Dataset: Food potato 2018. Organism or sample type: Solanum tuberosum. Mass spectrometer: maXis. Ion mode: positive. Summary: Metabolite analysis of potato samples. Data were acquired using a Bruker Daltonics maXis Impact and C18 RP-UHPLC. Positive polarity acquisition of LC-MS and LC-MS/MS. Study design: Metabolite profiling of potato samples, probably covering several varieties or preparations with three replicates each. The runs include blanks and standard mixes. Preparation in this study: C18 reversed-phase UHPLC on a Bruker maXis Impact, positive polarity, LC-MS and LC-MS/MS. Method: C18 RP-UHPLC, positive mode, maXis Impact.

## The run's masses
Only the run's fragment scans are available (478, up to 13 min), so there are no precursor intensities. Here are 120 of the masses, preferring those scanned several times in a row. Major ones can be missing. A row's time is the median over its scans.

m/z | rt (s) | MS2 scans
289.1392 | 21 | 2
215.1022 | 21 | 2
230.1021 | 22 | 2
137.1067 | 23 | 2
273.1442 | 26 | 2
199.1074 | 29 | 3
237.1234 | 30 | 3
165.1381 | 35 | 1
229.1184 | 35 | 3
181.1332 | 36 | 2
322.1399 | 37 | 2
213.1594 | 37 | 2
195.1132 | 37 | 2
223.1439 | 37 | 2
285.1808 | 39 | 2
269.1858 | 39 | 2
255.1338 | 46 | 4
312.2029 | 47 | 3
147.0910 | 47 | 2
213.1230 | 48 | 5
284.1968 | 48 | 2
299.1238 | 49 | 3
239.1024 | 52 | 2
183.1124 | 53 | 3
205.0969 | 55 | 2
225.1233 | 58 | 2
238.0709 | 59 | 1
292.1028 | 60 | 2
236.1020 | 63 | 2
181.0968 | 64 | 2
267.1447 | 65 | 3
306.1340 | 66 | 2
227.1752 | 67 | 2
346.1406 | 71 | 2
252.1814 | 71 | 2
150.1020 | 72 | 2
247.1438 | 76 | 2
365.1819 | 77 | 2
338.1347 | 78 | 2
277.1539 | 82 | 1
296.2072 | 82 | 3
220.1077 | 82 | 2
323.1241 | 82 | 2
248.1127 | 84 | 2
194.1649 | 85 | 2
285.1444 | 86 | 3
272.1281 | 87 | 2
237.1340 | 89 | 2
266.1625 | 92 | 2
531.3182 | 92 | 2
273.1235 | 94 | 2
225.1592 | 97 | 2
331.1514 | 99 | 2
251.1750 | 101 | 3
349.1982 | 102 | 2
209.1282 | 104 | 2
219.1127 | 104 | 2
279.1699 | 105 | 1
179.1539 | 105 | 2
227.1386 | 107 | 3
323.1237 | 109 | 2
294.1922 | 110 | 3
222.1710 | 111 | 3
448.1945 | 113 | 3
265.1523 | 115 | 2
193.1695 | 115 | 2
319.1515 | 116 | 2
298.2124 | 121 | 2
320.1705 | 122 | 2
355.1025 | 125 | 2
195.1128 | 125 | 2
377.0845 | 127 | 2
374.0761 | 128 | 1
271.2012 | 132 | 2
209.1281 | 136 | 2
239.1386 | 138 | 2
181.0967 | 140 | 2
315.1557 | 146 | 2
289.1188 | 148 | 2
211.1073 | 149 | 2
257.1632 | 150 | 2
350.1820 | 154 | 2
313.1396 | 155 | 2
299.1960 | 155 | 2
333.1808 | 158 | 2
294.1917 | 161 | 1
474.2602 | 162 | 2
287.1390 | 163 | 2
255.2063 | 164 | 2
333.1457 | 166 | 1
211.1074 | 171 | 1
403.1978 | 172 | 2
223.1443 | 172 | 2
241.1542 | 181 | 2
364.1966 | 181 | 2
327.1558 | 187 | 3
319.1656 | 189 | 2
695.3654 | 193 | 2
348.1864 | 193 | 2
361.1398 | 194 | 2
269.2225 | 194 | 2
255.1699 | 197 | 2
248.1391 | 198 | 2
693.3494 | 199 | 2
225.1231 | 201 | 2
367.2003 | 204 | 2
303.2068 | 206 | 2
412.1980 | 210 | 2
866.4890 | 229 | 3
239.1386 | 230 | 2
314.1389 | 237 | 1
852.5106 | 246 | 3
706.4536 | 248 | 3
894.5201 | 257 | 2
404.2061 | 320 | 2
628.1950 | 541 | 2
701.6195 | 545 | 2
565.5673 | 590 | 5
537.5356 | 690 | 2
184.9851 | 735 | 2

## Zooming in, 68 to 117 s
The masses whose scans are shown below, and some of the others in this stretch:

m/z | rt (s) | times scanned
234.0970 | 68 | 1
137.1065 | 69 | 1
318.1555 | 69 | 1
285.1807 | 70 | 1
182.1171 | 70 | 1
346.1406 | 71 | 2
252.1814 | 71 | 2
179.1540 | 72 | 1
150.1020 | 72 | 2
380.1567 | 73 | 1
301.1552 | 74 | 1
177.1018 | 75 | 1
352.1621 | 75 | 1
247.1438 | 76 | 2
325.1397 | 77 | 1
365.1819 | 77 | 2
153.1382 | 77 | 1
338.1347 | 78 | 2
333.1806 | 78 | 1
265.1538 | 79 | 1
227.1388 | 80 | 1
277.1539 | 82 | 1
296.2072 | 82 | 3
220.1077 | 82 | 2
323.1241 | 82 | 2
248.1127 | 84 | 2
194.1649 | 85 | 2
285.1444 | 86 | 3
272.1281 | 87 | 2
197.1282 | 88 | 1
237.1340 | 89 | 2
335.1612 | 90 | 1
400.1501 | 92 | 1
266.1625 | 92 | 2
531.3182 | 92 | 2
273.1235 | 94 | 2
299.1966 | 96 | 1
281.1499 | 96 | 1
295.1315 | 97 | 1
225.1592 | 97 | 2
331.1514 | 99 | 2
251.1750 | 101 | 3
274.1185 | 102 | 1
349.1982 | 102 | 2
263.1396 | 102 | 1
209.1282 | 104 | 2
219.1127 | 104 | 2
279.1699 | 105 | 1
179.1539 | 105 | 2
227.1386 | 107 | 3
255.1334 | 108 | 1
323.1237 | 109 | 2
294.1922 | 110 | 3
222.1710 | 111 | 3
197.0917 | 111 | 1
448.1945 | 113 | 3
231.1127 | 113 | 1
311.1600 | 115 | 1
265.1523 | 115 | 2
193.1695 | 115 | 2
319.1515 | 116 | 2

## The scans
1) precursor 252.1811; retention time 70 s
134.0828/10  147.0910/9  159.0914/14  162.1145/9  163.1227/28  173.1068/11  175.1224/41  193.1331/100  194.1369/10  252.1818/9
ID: C12H22N5O+; most likely C12H21N5O as [M+H]+. No structure assigned.
Annotated peaks:
  159.0914 C10H11N2+
  163.1227 C10H15N2+ (C2H7N3O lost)
  173.1068 C11H13N2+
  175.1224 C11H15N2+ (CH7N3O lost)
  193.1331 C11H17N2O+ (CH5N3 lost)
  252.1818 C12H22N5O+ precursor

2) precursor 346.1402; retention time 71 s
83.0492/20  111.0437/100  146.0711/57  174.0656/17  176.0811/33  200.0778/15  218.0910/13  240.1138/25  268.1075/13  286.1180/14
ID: C17H20N3O5+; most likely C17H19N3O5 as [M+H]+. No structure assigned.
Annotated peaks:
  83.0492 C5H7O+
  111.0437 C6H7O2+
  146.0711 C8H8N3+
  174.0656 C9H8N3O+ (C8H12O4 lost)
  176.0811 C9H10N3O+ (C8H10O4 lost)
  218.0910 C11H12N3O2+ (C6H8O3 lost)
  268.1075 C15H14N3O2+ (C2H6O3 lost)
  286.1180 C15H16N3O3+ (C2H4O2 lost)

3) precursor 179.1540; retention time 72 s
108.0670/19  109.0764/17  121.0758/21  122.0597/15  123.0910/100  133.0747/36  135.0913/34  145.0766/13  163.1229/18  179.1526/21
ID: C11H19N2+; most likely C11H18N2 as [M+H]+. No structure assigned.
Chance of each structure for C11H18N2 [M+H]+:
  Cc1cnc(C)c(CCC(C)C)n1 0.17
  CCC(C)c1cnc(C(C)C)cn1 0.07
  CC(C)Cc1cnc(C(C)C)cn1 0.06
  other 0.70
Annotated peaks:
  109.0764 C6H9N2+ (C5H10 lost)
  121.0758 C7H9N2+ (C4H10 lost)
  123.0910 C7H11N2+ (C4H8 lost)
  163.1229 C10H15N2+ (CH4 lost)
  179.1526 C11H19N2+ precursor

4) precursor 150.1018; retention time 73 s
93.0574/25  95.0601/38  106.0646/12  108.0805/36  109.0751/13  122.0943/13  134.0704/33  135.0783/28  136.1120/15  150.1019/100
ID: Composition C8H12N3+; not identified further.
Annotated peaks:
  95.0601 C5H7N2+ (C3H5N lost)
  106.0646 C7H8N+ (CH4N2 lost)
  108.0805 C7H10N+ (CH2N2 lost)
  109.0751 C6H9N2+ (C2H3N lost)
  134.0704 C7H8N3+ (CH4 lost)

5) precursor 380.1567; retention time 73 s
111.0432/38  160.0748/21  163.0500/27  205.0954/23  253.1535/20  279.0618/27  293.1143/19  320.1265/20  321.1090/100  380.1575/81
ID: C16H22N5O6+; most likely C16H21N5O6 as [M+H]+. No structure assigned.
Annotated peaks:
  111.0432 C6H7O2+
  160.0748 C10H10NO+
  163.0500 C8H7N2O2+
  205.0954 C11H13N2O2+ (C5H9N3O4 lost)
  253.1535 C13H21N2O3+ (C3HN3O3 lost)
  279.0618 C12H11N2O6+ (C4H11N3 lost)
  293.1143 C14H17N2O5+ (C2H5N3O lost)
  321.1090 C15H17N2O6+ (CH5N3 lost)
  380.1575 C16H22N5O6+ precursor

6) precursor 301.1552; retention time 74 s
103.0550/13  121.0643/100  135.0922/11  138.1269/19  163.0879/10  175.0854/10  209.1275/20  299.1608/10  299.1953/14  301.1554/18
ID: Unknown.

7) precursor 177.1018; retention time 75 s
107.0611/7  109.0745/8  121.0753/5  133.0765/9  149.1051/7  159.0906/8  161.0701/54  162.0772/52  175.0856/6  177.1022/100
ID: Composition C10H13N2O+; not identified further.
Annotated peaks:
  107.0611 C6H7N2+ (C4H6O lost)
  109.0745 C6H9N2+ (C4H4O lost)
  121.0753 C7H9N2+ (C3H4O lost)
  133.0765 C8H9N2+ (C2H4O lost)
  159.0906 C10H11N2+ (H2O lost)
  161.0701 C9H9N2O+ (CH4 lost)
  177.1022 C10H13N2O+ precursor

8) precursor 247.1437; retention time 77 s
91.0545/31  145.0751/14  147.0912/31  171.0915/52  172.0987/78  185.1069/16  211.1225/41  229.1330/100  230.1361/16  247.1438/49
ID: Composition C14H19N2O2+; not identified further.
Annotated peaks:
  91.0545 C7H7+ (C7H12N2O2 lost)
  145.0751 C9H9N2+ (C5H10O2 lost)
  171.0915 C11H11N2+ (C3H8O2 lost)
  185.1069 C12H13N2+ (C2H6O2 lost)
  211.1225 C14H15N2+ (2 H2O lost)
  229.1330 C14H17N2O+ (H2O lost)
  247.1438 C14H19N2O2+ precursor

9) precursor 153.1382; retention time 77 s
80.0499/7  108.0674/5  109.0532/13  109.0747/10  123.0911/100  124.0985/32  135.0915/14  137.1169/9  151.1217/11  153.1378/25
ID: Composition C9H17N2+; not identified further. Class: Azoles.
Annotated peaks:
  80.0499 C5H6N+ (C4H11N lost)
  109.0747 C6H9N2+ (C3H8 lost)
  123.0911 C7H11N2+ (C2H6 lost)
  153.1378 C9H17N2+ precursor

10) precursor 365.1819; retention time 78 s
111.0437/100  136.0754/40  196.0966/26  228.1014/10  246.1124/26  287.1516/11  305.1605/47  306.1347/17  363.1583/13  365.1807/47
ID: Tentative composition C17H25N4O5+.
Annotated peaks:
  111.0437 C6H7O2+
  136.0754 C8H10NO+
  196.0966 C10H14NO3+ (C7H11N3O2 lost)
  228.1014 C14H14NO2+ (C3H11N3O3 lost)
  246.1124 C14H16NO3+ (C3H9N3O2 lost)
  287.1516 C15H19N4O2+ (C2H6O3 lost)
  305.1605 C15H21N4O3+ (C2H4O2 lost)
  306.1347 C16H20NO5+ (CH5N3 lost)
  365.1807 C17H25N4O5+ precursor

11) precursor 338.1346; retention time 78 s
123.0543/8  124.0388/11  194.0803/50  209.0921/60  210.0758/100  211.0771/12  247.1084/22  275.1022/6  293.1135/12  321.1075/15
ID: Composition C15H20N3O6+; not identified further. Class: Carboxylic acids and derivatives.
Annotated peaks:
  123.0543 C6H7N2O+
  124.0388 C6H6NO2+
  194.0803 C10H12NO3+ (C5H8N2O3 lost)
  209.0921 C10H13N2O3+ (C5H7NO3 lost)
  210.0758 C10H12NO4+ (C5H8N2O2 lost)
  247.1084 C13H15N2O3+ (C2H5NO3 lost)
  275.1022 C14H15N2O4+ (CH5NO2 lost)
  293.1135 C14H17N2O5+ (CH3NO lost)
  321.1075 C15H17N2O6+ (NH3 lost)

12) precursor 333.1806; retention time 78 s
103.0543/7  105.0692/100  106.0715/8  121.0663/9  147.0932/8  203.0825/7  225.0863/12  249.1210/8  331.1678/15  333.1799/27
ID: Tentative composition C18H25N2O4+. A better scan would help confirm this.
Annotated peaks:
  103.0543 C8H7+
  105.0692 C8H9+
  203.0825 C11H11N2O2+ (C7H14O2 lost)
  225.0863 C10H13N2O4+ (C8H12 lost)
  249.1210 C13H17N2O3+ (C5H8O lost)
  333.1799 C18H25N2O4+ precursor

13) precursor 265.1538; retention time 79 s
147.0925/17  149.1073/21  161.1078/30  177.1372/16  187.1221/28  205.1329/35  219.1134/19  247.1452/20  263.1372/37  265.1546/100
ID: Tentative composition C14H21N2O3+.
Annotated peaks:
  161.1078 C10H13N2+ (C4H8O3 lost)
  177.1372 C11H17N2+ (C3H4O3 lost)
  187.1221 C12H15N2+ (C2H6O3 lost)
  205.1329 C12H17N2O+ (C2H4O2 lost)
  219.1134 C12H15N2O2+ (C2H6O lost)
  247.1452 C14H19N2O2+ (H2O lost)
  265.1546 C14H21N2O3+ precursor

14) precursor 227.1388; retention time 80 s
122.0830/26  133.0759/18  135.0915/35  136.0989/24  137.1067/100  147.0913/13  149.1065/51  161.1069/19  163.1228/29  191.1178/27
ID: C11H19N2O3+; most likely C11H18N2O3 as [M+H]+. No structure assigned. Class: Diazines.
Annotated peaks:
  133.0759 C8H9N2+
  137.1067 C8H13N2+ (C3H6O3 lost)
  161.1069 C10H13N2+
  163.1228 C10H15N2+ (CH2O2 + H2O lost)
  191.1178 C11H15N2O+ (2 H2O lost)

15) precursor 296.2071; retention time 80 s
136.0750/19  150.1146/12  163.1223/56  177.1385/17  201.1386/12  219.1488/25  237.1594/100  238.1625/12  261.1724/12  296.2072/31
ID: Not annotated.

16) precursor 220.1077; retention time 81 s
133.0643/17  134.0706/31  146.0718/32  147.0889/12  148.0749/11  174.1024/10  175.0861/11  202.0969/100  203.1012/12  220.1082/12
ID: C11H14N3O2+; most likely C11H13N3O2 as [M+H]+. No structure assigned.
Annotated peaks:
  133.0643 C9H9O+ (C2H5N3O lost)
  134.0706 C7H8N3+ (C4H6O2 lost)
  146.0718 C8H8N3+ (C3H6O2 lost)
  148.0749 C9H10NO+ (C2H4N2O lost)
  174.1024 C10H12N3+ (CH2O2 lost)
  175.0861 C10H11N2O+ (CH3NO lost)
  202.0969 C11H12N3O+ (H2O lost)
  220.1082 C11H14N3O2+ precursor

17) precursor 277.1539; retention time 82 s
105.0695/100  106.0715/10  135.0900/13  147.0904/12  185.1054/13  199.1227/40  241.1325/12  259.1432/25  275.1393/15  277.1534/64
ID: Composition C15H21N2O3+; not identified further.
Annotated peaks:
  105.0695 C8H9+ (C7H12N2O3 lost)
  185.1054 C12H13N2+ (C3H8O3 lost)
  199.1227 C13H15N2+ (C2H6O3 lost)
  241.1325 C15H17N2O+ (2 H2O lost)
  259.1432 C15H19N2O2+ (H2O lost)
  277.1534 C15H21N2O3+ precursor

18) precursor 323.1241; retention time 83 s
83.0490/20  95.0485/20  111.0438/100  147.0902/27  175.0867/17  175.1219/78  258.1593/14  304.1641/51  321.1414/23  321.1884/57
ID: Unknown.

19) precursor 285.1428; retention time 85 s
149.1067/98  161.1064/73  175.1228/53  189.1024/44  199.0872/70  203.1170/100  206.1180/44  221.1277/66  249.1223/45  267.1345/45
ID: C13H21N2O5+; most likely C13H20N2O5 as [M+H]+. No structure assigned.
Annotated peaks:
  161.1064 C10H13N2+ (C3H8O5 lost)
  175.1228 C11H15N2+ (C2H6O5 lost)
  189.1024 C11H13N2O+
  199.0872 C12H11N2O+
  203.1170 C12H15N2O+
  206.1180 C12H16NO2+ (CH5NO3 lost)
  221.1277 C12H17N2O2+ (CH2O2 + H2O lost)
  249.1223 C13H17N2O3+ (2 H2O lost)
  267.1345 C13H19N2O4+ (H2O lost)

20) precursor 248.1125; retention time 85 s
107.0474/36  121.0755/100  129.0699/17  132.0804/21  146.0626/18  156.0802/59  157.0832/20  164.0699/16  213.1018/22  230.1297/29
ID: By mass alone: 129.0699 C10H9+.

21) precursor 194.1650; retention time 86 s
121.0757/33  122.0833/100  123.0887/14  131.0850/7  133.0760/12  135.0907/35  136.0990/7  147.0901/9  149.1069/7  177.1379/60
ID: C11H20N3+; most likely C11H19N3 as [M+H]+. No structure assigned.
Annotated peaks:
  121.0757 C7H9N2+ (C4H11N lost)
  177.1379 C11H17N2+ (NH3 lost)

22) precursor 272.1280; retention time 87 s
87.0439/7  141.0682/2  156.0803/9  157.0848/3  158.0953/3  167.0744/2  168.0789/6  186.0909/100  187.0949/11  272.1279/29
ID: Composition C16H18NO3+; not identified further.
Annotated peaks:
  87.0439 C4H7O2+ (C12H11NO lost)
  156.0803 C11H10N+ (C5H8O3 lost)
  168.0789 C12H10N+ (C4H8O3 lost)
  186.0909 C12H12NO+ (C4H6O2 lost)
  272.1279 C16H18NO3+ precursor

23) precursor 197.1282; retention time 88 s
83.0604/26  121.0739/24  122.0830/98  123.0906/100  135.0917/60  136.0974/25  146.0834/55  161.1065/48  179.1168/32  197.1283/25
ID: C10H17N2O2+; most likely C10H16N2O2 as [M+H]+. No structure assigned. Class: Diazines.
Annotated peaks:
  83.0604 C4H7N2+ (C6H10O2 lost)
  123.0906 C7H11N2+ (C3H6O2 lost)
  161.1065 C10H13N2+ (2 H2O lost)
  179.1168 C10H15N2O+ (H2O lost)
  197.1283 C10H17N2O2+ precursor

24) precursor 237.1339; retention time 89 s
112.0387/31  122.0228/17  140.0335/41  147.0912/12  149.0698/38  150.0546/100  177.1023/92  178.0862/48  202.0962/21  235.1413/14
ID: Tentative composition C11H17N4O2+. The call may need more than this one scan.
Annotated peaks:
  112.0387 C5H6NO2+ (C6H11N3 lost)
  122.0228 C6H4NO2+ (C5H13N3 lost)
  149.0698 C8H9N2O+ (C3H8N2O lost)
  150.0546 C8H8NO2+ (C3H9N3 lost)
  177.1023 C10H13N2O+ (CH4N2O lost)
  178.0862 C10H12NO2+ (CH5N3 lost)
  202.0962 C11H12N3O+ (H2O + NH3 lost)

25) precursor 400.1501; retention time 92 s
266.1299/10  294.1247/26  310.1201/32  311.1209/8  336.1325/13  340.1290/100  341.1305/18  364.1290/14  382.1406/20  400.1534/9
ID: C20H22N3O6+; most likely C20H21N3O6 as [M+H]+. No structure assigned.
Annotated peaks:
  294.1247 C17H16N3O2+ (C3H6O4 lost)
  310.1201 C17H16N3O3+ (C3H6O3 lost)
  336.1325 C19H18N3O3+ (CH2O2 + H2O lost)
  340.1290 C18H18N3O4+ (C2H4O2 lost)
  364.1290 C20H18N3O4+ (2 H2O lost)
  382.1406 C20H20N3O5+ (H2O lost)
  400.1534 C20H22N3O6+ precursor

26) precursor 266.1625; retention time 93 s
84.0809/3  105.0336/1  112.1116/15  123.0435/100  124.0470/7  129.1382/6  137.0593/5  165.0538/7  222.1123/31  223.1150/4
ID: By mass alone: 129.1382 C7H17N2+, 112.1116 C7H14N+.

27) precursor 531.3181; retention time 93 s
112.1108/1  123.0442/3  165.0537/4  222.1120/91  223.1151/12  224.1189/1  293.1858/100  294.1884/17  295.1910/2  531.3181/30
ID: [M+H]+ of C28H42N4O6, probably Kukoamine A, O=C(CCc1ccc(O)c(O)c1)NCCCNCCCCNCCCNC(=O)CCc1ccc(O)c(O)c1. Class: Phenols.
Chance of each structure for C28H42N4O6 [M+H]+:
  Kukoamine A, O=C(CCc1ccc(O)c(O)c1)NCCCNCCCCNCCCNC(=O)CCc1ccc(O)c(O)c1 0.80
  Kukoamine B, NCCCN(CCCCNCCCNC(=O)CCc1ccc(O)c(O)c1)C(=O)CCc1ccc(O)c(O)c1 0.14
  other 0.06
Annotated peaks:
  165.0537 C9H9O3+ (*C(=O)CCc1ccc(O)c(O)c1)
  222.1120 C12H16NO3+ (*CCCNC(=O)CCc1ccc(O)c(O)c1)
  293.1858 C16H25N2O3+ (*CCCCNCCCNC(=O)CCc1ccc(O)c(O)c1)
  531.3181 C28H43N4O6+ precursor

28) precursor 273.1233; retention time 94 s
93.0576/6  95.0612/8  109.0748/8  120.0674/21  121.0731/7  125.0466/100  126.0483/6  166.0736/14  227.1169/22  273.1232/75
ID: Composition C15H17N2O3+; not identified further.
Annotated peaks:
  95.0612 C5H7N2+ (C10H10O3 lost)
  109.0748 C6H9N2+ (C9H8O3 lost)
  227.1169 C14H15N2O+ (CH2O2 lost)
  273.1232 C15H17N2O3+ precursor

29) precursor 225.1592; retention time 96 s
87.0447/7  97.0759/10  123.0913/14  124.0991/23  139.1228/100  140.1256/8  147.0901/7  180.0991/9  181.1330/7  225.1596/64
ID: C12H21N2O2+; most likely C12H20N2O2 as [M+H]+. No structure assigned.
Annotated peaks:
  87.0447 C4H7O2+ (C8H14N2 lost)
  97.0759 C5H9N2+ (C7H12O2 lost)
  123.0913 C7H11N2+ (C5H10O2 lost)
  139.1228 C8H15N2+ (C4H6O2 lost)
  181.1330 C10H17N2O+ (C2H4O lost)
  225.1596 C12H21N2O2+ precursor

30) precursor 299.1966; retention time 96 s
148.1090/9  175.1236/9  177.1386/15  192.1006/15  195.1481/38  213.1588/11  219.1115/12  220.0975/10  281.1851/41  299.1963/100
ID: Neutral losses: H2O to 281.1851. Candidate ion formulas, none certain: C15H27N2O4+ 0.84. Top candidate: [M+H]+ of C15H26N2O4. If C15H27N2O4+: peaks explained: 281.1851 C15H25N2O3+, 219.1115 C12H15N2O2+, 213.1588 C11H21N2O2+, 195.1481 C11H19N2O+, 177.1386 C11H17N2+.

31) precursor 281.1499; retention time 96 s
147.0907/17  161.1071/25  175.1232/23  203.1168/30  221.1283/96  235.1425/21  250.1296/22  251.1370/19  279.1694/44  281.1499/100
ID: Tentative composition C14H21N2O4+.
Annotated peaks:
  161.1071 C10H13N2+ (C4H8O4 lost)
  175.1232 C11H15N2+ (C3H6O4 lost)
  203.1168 C12H15N2O+ (C2H6O3 lost)
  221.1283 C12H17N2O2+ (C2H4O2 lost)
  235.1425 C13H19N2O2+ (CH2O2 lost)
  251.1370 C13H19N2O3+ (CH2O lost)
  281.1499 C14H21N2O4+ precursor

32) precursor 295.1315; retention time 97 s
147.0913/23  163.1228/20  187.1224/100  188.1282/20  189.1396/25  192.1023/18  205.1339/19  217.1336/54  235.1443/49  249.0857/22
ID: Candidate ion formulas, none certain: C12H24O6P+ 0.14.

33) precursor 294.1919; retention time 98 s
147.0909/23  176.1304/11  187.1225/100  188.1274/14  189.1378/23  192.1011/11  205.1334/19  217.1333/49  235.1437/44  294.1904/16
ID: C14H24N5O2+; most likely C14H23N5O2 as [M+H]+. No structure assigned. A better scan would help confirm this.
Annotated peaks:
  187.1225 C12H15N2+ (C2H9N3O2 lost)
  189.1378 C12H17N2+ (C2H7N3O2 lost)
  192.1011 C11H14NO2+ (C3H10N4 lost)
  205.1334 C12H17N2O+ (C2H7N3O lost)
  217.1333 C13H17N2O+ (CH7N3O lost)
  235.1437 C13H19N2O2+ (CH5N3 lost)
  294.1904 C14H24N5O2+ precursor

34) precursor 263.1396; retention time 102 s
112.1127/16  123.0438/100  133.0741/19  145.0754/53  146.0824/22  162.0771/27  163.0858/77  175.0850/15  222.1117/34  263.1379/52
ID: Tentative composition C14H19N2O3+.
Annotated peaks:
  112.1127 C7H14N+ (C7H5NO3 lost)
  123.0438 C7H7O2+ (C7H12N2O lost)
  133.0741 C8H9N2+ (C6H10O3 lost)
  145.0754 C9H9N2+ (C5H10O3 lost)
  163.0858 C9H11N2O+ (C5H8O2 lost)
  175.0850 C10H11N2O+ (C4H8O2 lost)
  222.1117 C12H16NO3+ (C2H3N lost)
  263.1379 C14H19N2O3+ precursor

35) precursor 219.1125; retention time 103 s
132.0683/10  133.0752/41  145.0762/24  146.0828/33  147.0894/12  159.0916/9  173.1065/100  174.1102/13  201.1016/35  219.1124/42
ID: Composition C12H15N2O2+; not identified further. Class: Benzimidazoles.
Annotated peaks:
  133.0752 C8H9N2+ (C4H6O2 lost)
  145.0762 C9H9N2+ (C3H6O2 lost)
  159.0916 C10H11N2+ (C2H4O2 lost)
  173.1065 C11H13N2+ (CH2O2 lost)
  201.1016 C12H13N2O+ (H2O lost)
  219.1124 C12H15N2O2+ precursor

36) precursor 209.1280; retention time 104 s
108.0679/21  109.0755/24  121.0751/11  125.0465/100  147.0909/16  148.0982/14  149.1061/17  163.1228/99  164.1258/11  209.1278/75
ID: Composition C11H17N2O2+; not identified further. Class: Carboxylic acids and derivatives.
Annotated peaks:
  109.0755 C6H9N2+ (C5H8O2 lost)
  121.0751 C7H9N2+ (C4H8O2 lost)
  163.1228 C10H15N2+ (CH2O2 lost)
  209.1278 C11H17N2O2+ precursor

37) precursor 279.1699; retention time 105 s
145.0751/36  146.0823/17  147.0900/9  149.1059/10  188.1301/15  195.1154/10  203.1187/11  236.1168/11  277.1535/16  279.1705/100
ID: Candidate ion formulas, none certain: C15H23N2O3+ 0.49.

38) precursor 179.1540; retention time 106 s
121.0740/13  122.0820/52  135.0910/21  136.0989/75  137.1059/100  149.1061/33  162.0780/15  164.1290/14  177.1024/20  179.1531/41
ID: C11H19N2+; most likely C11H18N2 as [M+H]+. No structure assigned. Class: Diazines.
Annotated peaks:
  137.1059 C8H13N2+ (C3H6 lost)
  179.1531 C11H19N2+ precursor

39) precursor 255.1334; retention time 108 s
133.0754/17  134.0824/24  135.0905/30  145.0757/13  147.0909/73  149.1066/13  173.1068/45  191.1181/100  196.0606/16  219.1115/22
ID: C12H19N2O4+; most likely C12H18N2O4 as [M+H]+. No structure assigned.
Annotated peaks:
  133.0754 C8H9N2+ (C4H10O4 lost)
  145.0757 C9H9N2+
  173.1068 C11H13N2+
  191.1181 C11H15N2O+ (CH2O2 + H2O lost)
  196.0606 C9H10NO4+ (C3H9N lost)
  219.1115 C12H15N2O2+ (2 H2O lost)

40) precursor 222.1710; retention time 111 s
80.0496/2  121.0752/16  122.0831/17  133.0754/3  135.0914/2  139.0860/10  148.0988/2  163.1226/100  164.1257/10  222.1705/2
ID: C11H20N5+; most likely C11H19N5 as [M+H]+. No structure assigned. Class: Diazines.
Annotated peaks:
  121.0752 C7H9N2+ (C4H11N3 lost)
  163.1226 C10H15N2+ (CH5N3 lost)
  222.1705 C11H20N5+ precursor

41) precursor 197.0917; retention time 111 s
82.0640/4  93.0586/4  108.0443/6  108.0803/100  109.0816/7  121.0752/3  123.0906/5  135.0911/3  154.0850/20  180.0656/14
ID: C9H13N2O3+; most likely C9H12N2O3 as [M+H]+. No structure assigned.
Annotated peaks:
  108.0443 C6H6NO+ (C3H7NO2 lost)
  108.0803 C7H10N+ (C2H3NO3 lost)
  123.0906 C7H11N2+ (C2H2O3 lost)
  154.0850 C8H12NO2+ (HNCO lost)
  180.0656 C9H10NO3+ (NH3 lost)

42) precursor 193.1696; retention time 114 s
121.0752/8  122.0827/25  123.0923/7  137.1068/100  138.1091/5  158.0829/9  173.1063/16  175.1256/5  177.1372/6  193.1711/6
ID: Composition C12H21N2+; not identified further.
Annotated peaks:
  121.0752 C7H9N2+ (C5H12 lost)
  123.0923 C7H11N2+ (C5H10 lost)
  137.1068 C8H13N2+ (C4H8 lost)
  177.1372 C11H17N2+ (CH4 lost)
  193.1711 C12H21N2+ precursor

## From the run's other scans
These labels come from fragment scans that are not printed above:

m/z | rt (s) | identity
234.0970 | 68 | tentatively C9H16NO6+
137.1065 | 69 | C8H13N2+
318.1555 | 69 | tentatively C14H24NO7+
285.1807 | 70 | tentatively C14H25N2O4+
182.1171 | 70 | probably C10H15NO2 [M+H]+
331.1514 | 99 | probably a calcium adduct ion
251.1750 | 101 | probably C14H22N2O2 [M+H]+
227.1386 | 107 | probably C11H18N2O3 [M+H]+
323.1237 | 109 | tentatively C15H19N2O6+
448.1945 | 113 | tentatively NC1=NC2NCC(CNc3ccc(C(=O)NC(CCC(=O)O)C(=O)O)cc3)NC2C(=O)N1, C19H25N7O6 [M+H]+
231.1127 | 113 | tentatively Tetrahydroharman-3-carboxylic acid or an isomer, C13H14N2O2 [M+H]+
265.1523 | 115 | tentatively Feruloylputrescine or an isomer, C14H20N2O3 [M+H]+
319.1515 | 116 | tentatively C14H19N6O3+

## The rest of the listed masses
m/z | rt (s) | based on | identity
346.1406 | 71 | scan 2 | probably C17H19N3O5 [M+H]+
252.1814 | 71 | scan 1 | probably C12H21N5O [M+H]+
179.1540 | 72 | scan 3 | probably C11H18N2 [M+H]+
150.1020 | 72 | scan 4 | C8H12N3+
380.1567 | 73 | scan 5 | probably C16H21N5O6 [M+H]+
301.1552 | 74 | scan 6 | no label
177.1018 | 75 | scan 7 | C10H13N2O+
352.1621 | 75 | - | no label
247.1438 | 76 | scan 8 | C14H19N2O2+
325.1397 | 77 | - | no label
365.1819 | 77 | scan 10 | tentatively C17H25N4O5+
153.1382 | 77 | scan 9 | C9H17N2+
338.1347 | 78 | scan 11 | C15H20N3O6+
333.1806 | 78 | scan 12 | tentatively C18H25N2O4+
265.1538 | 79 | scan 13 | tentatively C14H21N2O3+
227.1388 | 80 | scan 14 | probably C11H18N2O3 [M+H]+
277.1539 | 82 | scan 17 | C15H21N2O3+
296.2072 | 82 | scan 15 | no label
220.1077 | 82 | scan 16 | probably C11H13N3O2 [M+H]+
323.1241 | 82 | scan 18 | no label
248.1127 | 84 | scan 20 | no label
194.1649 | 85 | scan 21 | probably C11H19N3 [M+H]+
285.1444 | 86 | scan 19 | probably C13H20N2O5 [M+H]+
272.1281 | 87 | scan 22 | C16H18NO3+
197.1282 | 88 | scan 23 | probably C10H16N2O2 [M+H]+
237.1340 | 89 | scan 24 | tentatively C11H17N4O2+
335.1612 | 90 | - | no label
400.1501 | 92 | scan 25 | probably C20H21N3O6 [M+H]+
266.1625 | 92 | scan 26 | no label
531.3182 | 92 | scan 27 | likely Kukoamine A, C28H42N4O6 [M+H]+
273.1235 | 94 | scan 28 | C15H17N2O3+
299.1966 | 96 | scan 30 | no label
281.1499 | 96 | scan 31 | tentatively C14H21N2O4+
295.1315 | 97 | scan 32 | no label
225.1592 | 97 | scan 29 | probably C12H20N2O2 [M+H]+
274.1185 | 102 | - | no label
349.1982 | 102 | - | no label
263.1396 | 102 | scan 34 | tentatively C14H19N2O3+
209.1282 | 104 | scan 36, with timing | probably [M+H-H2O]+ of the molecule that gives 227.1386 (C11H18N2O3)
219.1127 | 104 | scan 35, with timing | probably [M+H-2H2O]+ of the molecule that gives 255.1334 (C12H18N2O4)
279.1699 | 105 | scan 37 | no label
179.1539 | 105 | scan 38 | probably C11H18N2 [M+H]+
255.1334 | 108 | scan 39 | probably C12H18N2O4 [M+H]+
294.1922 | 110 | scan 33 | probably C14H23N5O2 [M+H]+
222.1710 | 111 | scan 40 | probably C11H19N5 [M+H]+
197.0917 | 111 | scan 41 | probably C9H12N2O3 [M+H]+
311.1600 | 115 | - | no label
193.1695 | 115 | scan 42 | C12H21N2+

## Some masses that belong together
- At 107 s, 2 masses probably come from one molecule, C11H18N2O3: 227.1386 [M+H]+ and 209.1282 [M+H-H2O]+.
- At 108 s, 2 masses probably come from one molecule, C12H18N2O4: 255.1334 [M+H]+ and 219.1127 [M+H-2H2O]+.